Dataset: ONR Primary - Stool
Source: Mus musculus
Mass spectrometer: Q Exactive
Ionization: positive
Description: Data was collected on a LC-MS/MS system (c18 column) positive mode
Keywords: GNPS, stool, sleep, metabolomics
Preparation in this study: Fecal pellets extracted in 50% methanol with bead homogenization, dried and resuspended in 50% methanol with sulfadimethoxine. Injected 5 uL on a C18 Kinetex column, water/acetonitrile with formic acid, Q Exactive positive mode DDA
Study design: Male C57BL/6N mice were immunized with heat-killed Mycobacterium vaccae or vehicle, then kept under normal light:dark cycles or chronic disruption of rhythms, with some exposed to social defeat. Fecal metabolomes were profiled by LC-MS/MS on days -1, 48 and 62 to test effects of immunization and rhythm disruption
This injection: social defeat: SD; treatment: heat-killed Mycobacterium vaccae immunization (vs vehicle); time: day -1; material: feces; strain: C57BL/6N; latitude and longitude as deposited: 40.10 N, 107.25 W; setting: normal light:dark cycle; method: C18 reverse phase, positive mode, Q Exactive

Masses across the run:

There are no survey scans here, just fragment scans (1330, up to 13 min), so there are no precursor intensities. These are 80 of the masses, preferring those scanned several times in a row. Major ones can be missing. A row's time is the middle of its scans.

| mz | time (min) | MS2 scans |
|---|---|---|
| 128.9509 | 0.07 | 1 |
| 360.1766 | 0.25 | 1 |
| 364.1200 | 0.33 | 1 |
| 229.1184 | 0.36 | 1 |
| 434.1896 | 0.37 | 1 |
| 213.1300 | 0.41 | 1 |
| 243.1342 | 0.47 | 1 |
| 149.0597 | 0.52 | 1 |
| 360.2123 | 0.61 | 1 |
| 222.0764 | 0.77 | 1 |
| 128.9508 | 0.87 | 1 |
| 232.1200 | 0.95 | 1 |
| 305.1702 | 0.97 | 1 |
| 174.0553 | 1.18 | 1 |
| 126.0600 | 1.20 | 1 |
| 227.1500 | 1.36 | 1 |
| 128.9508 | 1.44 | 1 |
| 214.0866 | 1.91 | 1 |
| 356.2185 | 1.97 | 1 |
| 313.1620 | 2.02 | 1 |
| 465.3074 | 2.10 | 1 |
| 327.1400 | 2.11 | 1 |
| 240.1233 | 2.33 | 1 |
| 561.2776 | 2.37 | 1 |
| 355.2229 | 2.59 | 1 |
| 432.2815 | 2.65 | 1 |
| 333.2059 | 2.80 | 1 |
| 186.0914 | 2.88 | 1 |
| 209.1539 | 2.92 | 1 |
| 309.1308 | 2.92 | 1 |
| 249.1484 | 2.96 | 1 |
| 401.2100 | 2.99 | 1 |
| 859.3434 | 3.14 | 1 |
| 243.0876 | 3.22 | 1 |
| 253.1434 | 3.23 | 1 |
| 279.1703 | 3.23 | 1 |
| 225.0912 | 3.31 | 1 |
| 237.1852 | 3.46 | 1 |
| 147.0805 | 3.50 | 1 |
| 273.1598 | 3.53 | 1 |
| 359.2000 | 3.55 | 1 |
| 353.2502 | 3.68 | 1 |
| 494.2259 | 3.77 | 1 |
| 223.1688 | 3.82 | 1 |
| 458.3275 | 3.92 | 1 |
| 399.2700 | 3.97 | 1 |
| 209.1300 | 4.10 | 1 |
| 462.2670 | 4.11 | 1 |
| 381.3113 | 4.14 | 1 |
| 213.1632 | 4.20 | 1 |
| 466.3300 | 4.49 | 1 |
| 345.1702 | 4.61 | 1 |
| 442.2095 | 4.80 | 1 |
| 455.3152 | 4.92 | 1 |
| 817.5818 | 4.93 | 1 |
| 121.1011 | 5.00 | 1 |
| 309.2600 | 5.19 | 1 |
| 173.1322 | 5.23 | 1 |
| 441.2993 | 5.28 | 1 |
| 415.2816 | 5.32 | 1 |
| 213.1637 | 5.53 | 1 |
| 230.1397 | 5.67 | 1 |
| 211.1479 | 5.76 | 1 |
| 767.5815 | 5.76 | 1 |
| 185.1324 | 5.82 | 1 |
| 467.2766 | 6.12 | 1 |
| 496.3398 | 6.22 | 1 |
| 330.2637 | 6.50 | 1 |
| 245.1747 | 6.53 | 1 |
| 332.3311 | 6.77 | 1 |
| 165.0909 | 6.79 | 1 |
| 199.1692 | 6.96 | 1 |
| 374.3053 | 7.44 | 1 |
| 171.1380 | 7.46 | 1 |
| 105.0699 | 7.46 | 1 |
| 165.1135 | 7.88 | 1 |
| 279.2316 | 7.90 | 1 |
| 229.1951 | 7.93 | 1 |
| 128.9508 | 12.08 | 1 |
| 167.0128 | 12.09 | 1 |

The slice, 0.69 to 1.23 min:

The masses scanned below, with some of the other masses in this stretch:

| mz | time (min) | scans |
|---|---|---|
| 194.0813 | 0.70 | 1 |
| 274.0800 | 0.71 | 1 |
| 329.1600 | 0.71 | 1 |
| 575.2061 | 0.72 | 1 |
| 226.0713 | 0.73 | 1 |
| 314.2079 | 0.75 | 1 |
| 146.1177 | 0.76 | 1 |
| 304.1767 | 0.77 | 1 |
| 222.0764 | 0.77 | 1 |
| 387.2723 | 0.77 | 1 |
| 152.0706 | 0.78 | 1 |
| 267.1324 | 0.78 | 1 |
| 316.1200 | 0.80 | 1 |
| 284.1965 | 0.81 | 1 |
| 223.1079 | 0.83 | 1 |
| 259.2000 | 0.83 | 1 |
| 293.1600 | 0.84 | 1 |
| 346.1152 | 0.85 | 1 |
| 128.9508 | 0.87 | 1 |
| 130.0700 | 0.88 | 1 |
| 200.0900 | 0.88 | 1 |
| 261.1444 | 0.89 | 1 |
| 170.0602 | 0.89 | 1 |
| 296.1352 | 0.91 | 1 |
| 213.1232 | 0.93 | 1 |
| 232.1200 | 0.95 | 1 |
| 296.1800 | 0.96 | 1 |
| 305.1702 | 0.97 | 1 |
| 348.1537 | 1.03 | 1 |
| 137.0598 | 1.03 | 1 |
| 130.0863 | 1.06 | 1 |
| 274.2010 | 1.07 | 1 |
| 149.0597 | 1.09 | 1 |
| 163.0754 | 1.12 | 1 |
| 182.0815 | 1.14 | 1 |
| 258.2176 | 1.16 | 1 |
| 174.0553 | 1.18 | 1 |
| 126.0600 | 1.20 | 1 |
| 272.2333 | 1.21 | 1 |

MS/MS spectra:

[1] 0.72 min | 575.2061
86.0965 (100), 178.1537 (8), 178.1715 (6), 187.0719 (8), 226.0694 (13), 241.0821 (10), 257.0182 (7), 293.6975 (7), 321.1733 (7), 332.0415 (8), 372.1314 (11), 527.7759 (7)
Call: Best ion formula, uncertain: C22H36N2NaO14+. Class: Organooxygen compounds. Another ion of the same compound would help confirm this.
Assigned peaks:
372.1314 C19H20N2O6+•
241.0821 C10H13N2O5+
226.0694 C8H13NNaO5+
187.0719 C7H11N2O4+
86.0965 C5H12N+

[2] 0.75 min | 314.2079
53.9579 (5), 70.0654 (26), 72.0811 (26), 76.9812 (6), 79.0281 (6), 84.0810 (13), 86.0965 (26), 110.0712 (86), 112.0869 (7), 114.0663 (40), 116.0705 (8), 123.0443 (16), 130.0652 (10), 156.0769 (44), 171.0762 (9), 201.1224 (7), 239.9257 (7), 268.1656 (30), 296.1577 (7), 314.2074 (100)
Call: Composition C15H28N3O4+; not identified further. This scan alone may not settle the call.
Assigned peaks:
314.2074 C15H28N3O4+ precursor
268.1656 C13H22N3O3+ (loss of C2H6O)
171.0762 C7H11N2O3+
156.0769 C6H10N3O2+
130.0652 C9H8N+
123.0443 C7H7O2+
114.0663 C4H8N3O+
112.0869 C5H10N3+
110.0712 C5H8N3+
86.0965 C5H12N+
84.0810 C5H10N+
72.0811 C4H10N+
70.0654 C4H8N+

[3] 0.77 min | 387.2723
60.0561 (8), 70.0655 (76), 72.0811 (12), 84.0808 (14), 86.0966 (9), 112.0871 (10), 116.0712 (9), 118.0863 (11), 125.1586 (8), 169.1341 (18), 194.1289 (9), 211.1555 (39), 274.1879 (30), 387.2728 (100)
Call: C17H35N6O4+; most likely C17H34N6O4 as [M+H]+. No structure assigned. This scan alone may not settle the call.
Assigned peaks:
387.2728 C17H35N6O4+ precursor
274.1879 C11H24N5O3+
211.1555 C10H19N4O+
194.1289 C10H16N3O+
169.1341 C9H17N2O+
118.0863 C5H12NO2+
116.0712 C5H10NO2+
112.0871 C5H10N3+
86.0966 C5H12N+
84.0808 C5H10N+
72.0811 C4H10N+
70.0655 C4H8N+

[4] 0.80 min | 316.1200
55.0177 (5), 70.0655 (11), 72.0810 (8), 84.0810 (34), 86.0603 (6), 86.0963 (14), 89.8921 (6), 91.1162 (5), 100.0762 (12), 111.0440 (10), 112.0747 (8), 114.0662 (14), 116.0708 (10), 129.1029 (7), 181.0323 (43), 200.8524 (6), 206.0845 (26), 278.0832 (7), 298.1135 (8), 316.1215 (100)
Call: Small ions: 116.0708 C5H10NO2+, 114.0662 C4H8N3O+, 111.0440 C6H7O2+, 100.0762 C5H10NO+, 86.0963 C5H12N+, 86.0603 C4H8NO+, 84.0810 C5H10N+, 72.0810 C4H10N+, 70.0655 C4H8N+, 55.0177 C3H3O+. No confident formula. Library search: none.

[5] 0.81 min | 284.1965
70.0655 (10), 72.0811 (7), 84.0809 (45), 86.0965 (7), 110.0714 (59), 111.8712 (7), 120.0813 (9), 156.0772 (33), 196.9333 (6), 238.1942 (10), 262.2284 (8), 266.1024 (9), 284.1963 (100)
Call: C14H26N3O3+; most likely C14H25N3O3 as [M+H]+. No structure assigned.
Assigned peaks:
284.1963 C14H26N3O3+ precursor
156.0772 C6H10N3O2+
120.0813 C8H10N+
110.0714 C5H8N3+
86.0965 C5H12N+
84.0809 C5H10N+
72.0811 C4H10N+
70.0655 C4H8N+

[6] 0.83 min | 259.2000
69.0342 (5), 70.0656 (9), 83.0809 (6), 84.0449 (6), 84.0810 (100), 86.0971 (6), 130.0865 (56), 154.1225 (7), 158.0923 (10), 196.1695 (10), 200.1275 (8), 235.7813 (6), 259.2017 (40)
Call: C13H27N2O3+; most likely C13H26N2O3 as [M+H]+. No structure assigned. Class: Carboxylic acids and derivatives.
Assigned peaks:
259.2017 C13H27N2O3+ precursor
200.1275 C10H18NO3+ (loss of C3H9N)
196.1695 C12H22NO+ (loss of CH5NO2)
154.1225 C9H16NO+
130.0865 C6H12NO2+
86.0971 C5H12N+
84.0810 C5H10N+
84.0449 C4H6NO+
70.0656 C4H8N+
69.0342 C4H5O+

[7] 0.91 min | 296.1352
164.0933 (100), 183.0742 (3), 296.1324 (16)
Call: C12H18N5O4+; most likely C12H17N5O4 as [M+H]+. No structure assigned.
Possible structures for C12H17N5O4 [M+H]+ (probability):
N6,N6-Dimethyladenosine, CN(C)c1ncnc2c1ncn2C1OC(CO)C(O)C1O (11%)
n6-ethyladenosine, CCNc1ncnc2c1ncn2C1OC(CO)C(O)C1O (7%)
none of these (82%)
Assigned peaks:
296.1324 C12H18N5O4+ precursor
164.0933 C7H10N5+

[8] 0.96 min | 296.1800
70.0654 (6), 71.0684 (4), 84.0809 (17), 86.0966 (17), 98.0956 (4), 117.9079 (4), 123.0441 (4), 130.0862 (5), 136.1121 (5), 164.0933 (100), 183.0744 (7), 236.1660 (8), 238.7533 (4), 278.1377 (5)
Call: Small ions: 136.1121 C9H14N+, 130.0862 C6H12NO2+, 86.0966 C5H12N+, 84.0809 C5H10N+, 70.0654 C4H8N+. No confident formula. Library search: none.

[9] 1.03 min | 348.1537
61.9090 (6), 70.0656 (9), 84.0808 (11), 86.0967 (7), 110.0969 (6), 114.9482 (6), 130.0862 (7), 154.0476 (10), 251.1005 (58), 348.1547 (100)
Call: C15H23N3NaO5+; most likely C15H23N3O5 as [M+Na]+. No structure assigned.
Possible structures for C15H23N3O5 [M+Na]+ (probability):
O=C(O)C1CCCN1C(=O)C1CCCN1C(=O)C1CC(O)CN1 (20%)
CC(=O)NC(C)C(=O)N1CCCC1C(=O)N1CCCC1C(=O)O (in silico) (9%)
none of these (71%)
Assigned peaks:
348.1547 C15H23N3NaO5+ precursor
251.1005 C10H16N2NaO4+ (loss of C5H7NO)
154.0476 C5H9NNaO3+
130.0862 C6H12NO2+
110.0969 C7H12N+
86.0967 C5H12N+
84.0808 C5H10N+
70.0656 C4H8N+

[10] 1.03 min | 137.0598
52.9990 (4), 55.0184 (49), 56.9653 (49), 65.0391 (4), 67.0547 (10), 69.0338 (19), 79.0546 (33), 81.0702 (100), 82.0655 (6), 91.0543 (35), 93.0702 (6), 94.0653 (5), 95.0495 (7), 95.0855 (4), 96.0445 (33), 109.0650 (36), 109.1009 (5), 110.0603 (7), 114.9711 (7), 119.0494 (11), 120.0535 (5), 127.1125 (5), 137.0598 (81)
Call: Composition C8H9O2+; not identified further.
Assigned peaks:
137.0598 C8H9O2+ precursor
119.0494 C8H7O+ (loss of H2O)
109.0650 C7H9O+ (loss of CO)
95.0495 C6H7O+ (loss of C2H2O)
93.0702 C7H9+ (loss of CO2)
91.0543 C7H7+ (loss of CH2O2)
81.0702 C6H9+ (loss of C2O2)
79.0546 C6H7+ (loss of C2H2O2)
69.0338 C4H5O+ (loss of C4H4O)
67.0547 C5H7+ (loss of C3H2O2)
65.0391 C5H5+ (loss of C3H4O2)
55.0184 C3H3O+ (loss of C5H6O)

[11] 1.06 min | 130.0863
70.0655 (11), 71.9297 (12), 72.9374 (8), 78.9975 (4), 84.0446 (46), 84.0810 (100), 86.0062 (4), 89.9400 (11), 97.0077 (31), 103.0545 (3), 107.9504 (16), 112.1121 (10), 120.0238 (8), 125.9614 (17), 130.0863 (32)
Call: Composition C6H12NO2+; not identified further.
Possible structures for C6H11NO2 [M+H]+ (probability):
Pipecolic acid, O=C(O)C1CCCCN1 (28%)
2-iminohexanoic acid, CCCCC(=N)C(=O)O (4%)
2-imino-3-methylpentanoic acid, CCC(C)C(=N)C(=O)O (3%)
none of these (65%)
Assigned peaks:
130.0863 C6H12NO2+ precursor
84.0810 C5H10N+ (loss of CH2O2)
84.0446 C4H6NO+ (loss of C2H6O)
70.0655 C4H8N+ (loss of C2H4O2)

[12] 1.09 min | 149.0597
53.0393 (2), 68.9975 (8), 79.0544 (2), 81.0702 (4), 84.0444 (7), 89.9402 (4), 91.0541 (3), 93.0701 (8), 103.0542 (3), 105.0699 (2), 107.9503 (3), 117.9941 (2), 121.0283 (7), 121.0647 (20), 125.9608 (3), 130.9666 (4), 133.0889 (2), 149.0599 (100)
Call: Composition C9H9O2+; not identified further.
Assigned peaks:
149.0599 C9H9O2+ precursor
121.0647 C8H9O+ (loss of CO)
121.0283 C7H5O2+ (loss of C2H4)
105.0699 C8H9+ (loss of CO2)
103.0542 C8H7+ (loss of CH2O2)
93.0701 C7H9+ (loss of C2O2)
91.0541 C7H7+ (loss of C2H2O2)
79.0544 C6H7+ (loss of C3H2O2)
68.9975 C3HO2+ (loss of C6H8)
53.0393 C4H5+ (loss of C5H4O2)

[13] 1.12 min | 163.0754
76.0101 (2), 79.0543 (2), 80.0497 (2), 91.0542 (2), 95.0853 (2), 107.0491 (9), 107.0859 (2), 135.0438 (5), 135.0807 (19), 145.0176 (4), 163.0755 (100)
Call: Composition C10H11O2+; not identified further.
Assigned peaks:
163.0755 C10H11O2+ precursor
135.0807 C9H11O+ (loss of CO)
135.0438 C8H7O2+ (loss of C2H4)
107.0859 C8H11+ (loss of C2O2)
107.0491 C7H7O+ (loss of C3H4O)
91.0542 C7H7+ (loss of C3H4O2)
79.0543 C6H7+ (loss of C4H4O2)

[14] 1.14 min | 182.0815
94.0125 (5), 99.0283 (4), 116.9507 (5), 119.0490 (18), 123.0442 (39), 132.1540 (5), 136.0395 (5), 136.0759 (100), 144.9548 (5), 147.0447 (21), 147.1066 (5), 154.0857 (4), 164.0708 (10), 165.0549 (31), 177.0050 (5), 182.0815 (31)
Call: Putatively Tyrosine (C9H11NO3, [M+H]+): NC(Cc1ccc(O)cc1)C(=O)O. Compound class: Carboxylic acids and derivatives.
Assigned peaks:
182.0815 C9H12NO3+ precursor
165.0549 C9H9O3+ (loss of NH3)
147.0447 C9H7O2+ (loss of H2O + NH3)
136.0759 C8H10NO+ (loss of CH2O2)
123.0442 C7H7O2+ (loss of C2H5NO)
119.0490 C8H7O+ (loss of CH5NO2)

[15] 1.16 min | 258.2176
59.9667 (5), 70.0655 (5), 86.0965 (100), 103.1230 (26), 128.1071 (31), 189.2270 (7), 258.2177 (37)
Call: C13H28N3O2+; most likely C13H27N3O2 as [M+H]+. No structure assigned. Class: Carboxylic acids and derivatives.
Possible structures for C13H27N3O2 [M+H]+ (probability):
CC(=O)NC(CC(C)C)C(=O)NCCCCCN (in silico) (10%)
CCC(C)C(NC(C)=O)C(=O)NCCCCCN (in silico) (8%)
none of these (82%)
Assigned peaks:
258.2177 C13H28N3O2+ precursor
128.1071 C7H14NO+
103.1230 C5H15N2+
86.0965 C5H12N+
70.0655 C4H8N+

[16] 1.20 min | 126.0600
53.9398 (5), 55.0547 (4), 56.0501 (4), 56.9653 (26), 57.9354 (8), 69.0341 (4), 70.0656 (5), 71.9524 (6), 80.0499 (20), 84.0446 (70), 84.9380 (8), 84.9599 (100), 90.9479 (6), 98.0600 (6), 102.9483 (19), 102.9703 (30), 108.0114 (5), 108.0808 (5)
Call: No confident formula. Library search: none.

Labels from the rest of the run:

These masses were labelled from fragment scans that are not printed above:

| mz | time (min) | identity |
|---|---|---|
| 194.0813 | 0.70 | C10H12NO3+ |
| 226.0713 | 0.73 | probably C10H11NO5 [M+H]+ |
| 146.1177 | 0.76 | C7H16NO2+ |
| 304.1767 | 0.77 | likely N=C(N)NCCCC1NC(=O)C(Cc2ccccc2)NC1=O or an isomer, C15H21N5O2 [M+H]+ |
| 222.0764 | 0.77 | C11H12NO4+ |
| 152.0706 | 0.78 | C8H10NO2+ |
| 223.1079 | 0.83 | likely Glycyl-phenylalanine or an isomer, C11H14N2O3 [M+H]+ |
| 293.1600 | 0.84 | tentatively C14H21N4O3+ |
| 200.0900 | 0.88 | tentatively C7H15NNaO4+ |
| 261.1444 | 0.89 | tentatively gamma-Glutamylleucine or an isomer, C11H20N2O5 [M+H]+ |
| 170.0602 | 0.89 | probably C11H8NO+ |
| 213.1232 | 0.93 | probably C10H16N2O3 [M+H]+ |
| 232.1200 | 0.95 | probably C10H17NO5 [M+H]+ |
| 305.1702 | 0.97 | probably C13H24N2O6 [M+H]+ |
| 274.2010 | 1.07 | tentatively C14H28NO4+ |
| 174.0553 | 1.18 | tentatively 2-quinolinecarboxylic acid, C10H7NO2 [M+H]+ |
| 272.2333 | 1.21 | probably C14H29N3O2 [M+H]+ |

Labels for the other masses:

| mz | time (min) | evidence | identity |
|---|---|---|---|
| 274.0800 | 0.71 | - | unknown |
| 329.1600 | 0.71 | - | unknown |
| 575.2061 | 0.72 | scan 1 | tentatively C22H36N2NaO14+ |
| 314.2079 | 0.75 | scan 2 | probably C15H28N3O4+ |
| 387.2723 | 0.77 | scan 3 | probably C17H34N6O4 [M+H]+ |
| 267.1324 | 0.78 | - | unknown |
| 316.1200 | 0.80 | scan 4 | unknown |
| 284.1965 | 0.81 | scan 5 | probably C14H25N3O3 [M+H]+ |
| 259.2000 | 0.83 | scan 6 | probably C13H26N2O3 [M+H]+ |
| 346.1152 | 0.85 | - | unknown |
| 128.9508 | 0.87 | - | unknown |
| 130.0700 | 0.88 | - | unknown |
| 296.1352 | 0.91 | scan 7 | probably C12H17N5O4 [M+H]+ |
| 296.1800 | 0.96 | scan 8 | unknown |
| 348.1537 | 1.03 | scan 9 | probably C15H23N3O5 [M+Na]+ |
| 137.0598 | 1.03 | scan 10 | C8H9O2+ |
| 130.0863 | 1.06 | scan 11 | C6H12NO2+ |
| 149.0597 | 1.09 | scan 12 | C9H9O2+ |
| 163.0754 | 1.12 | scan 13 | C10H11O2+ |
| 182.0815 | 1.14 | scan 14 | putatively Tyrosine, C9H11NO3 [M+H]+ |
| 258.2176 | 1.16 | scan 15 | probably C13H27N3O2 [M+H]+ |
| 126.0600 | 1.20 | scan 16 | unknown |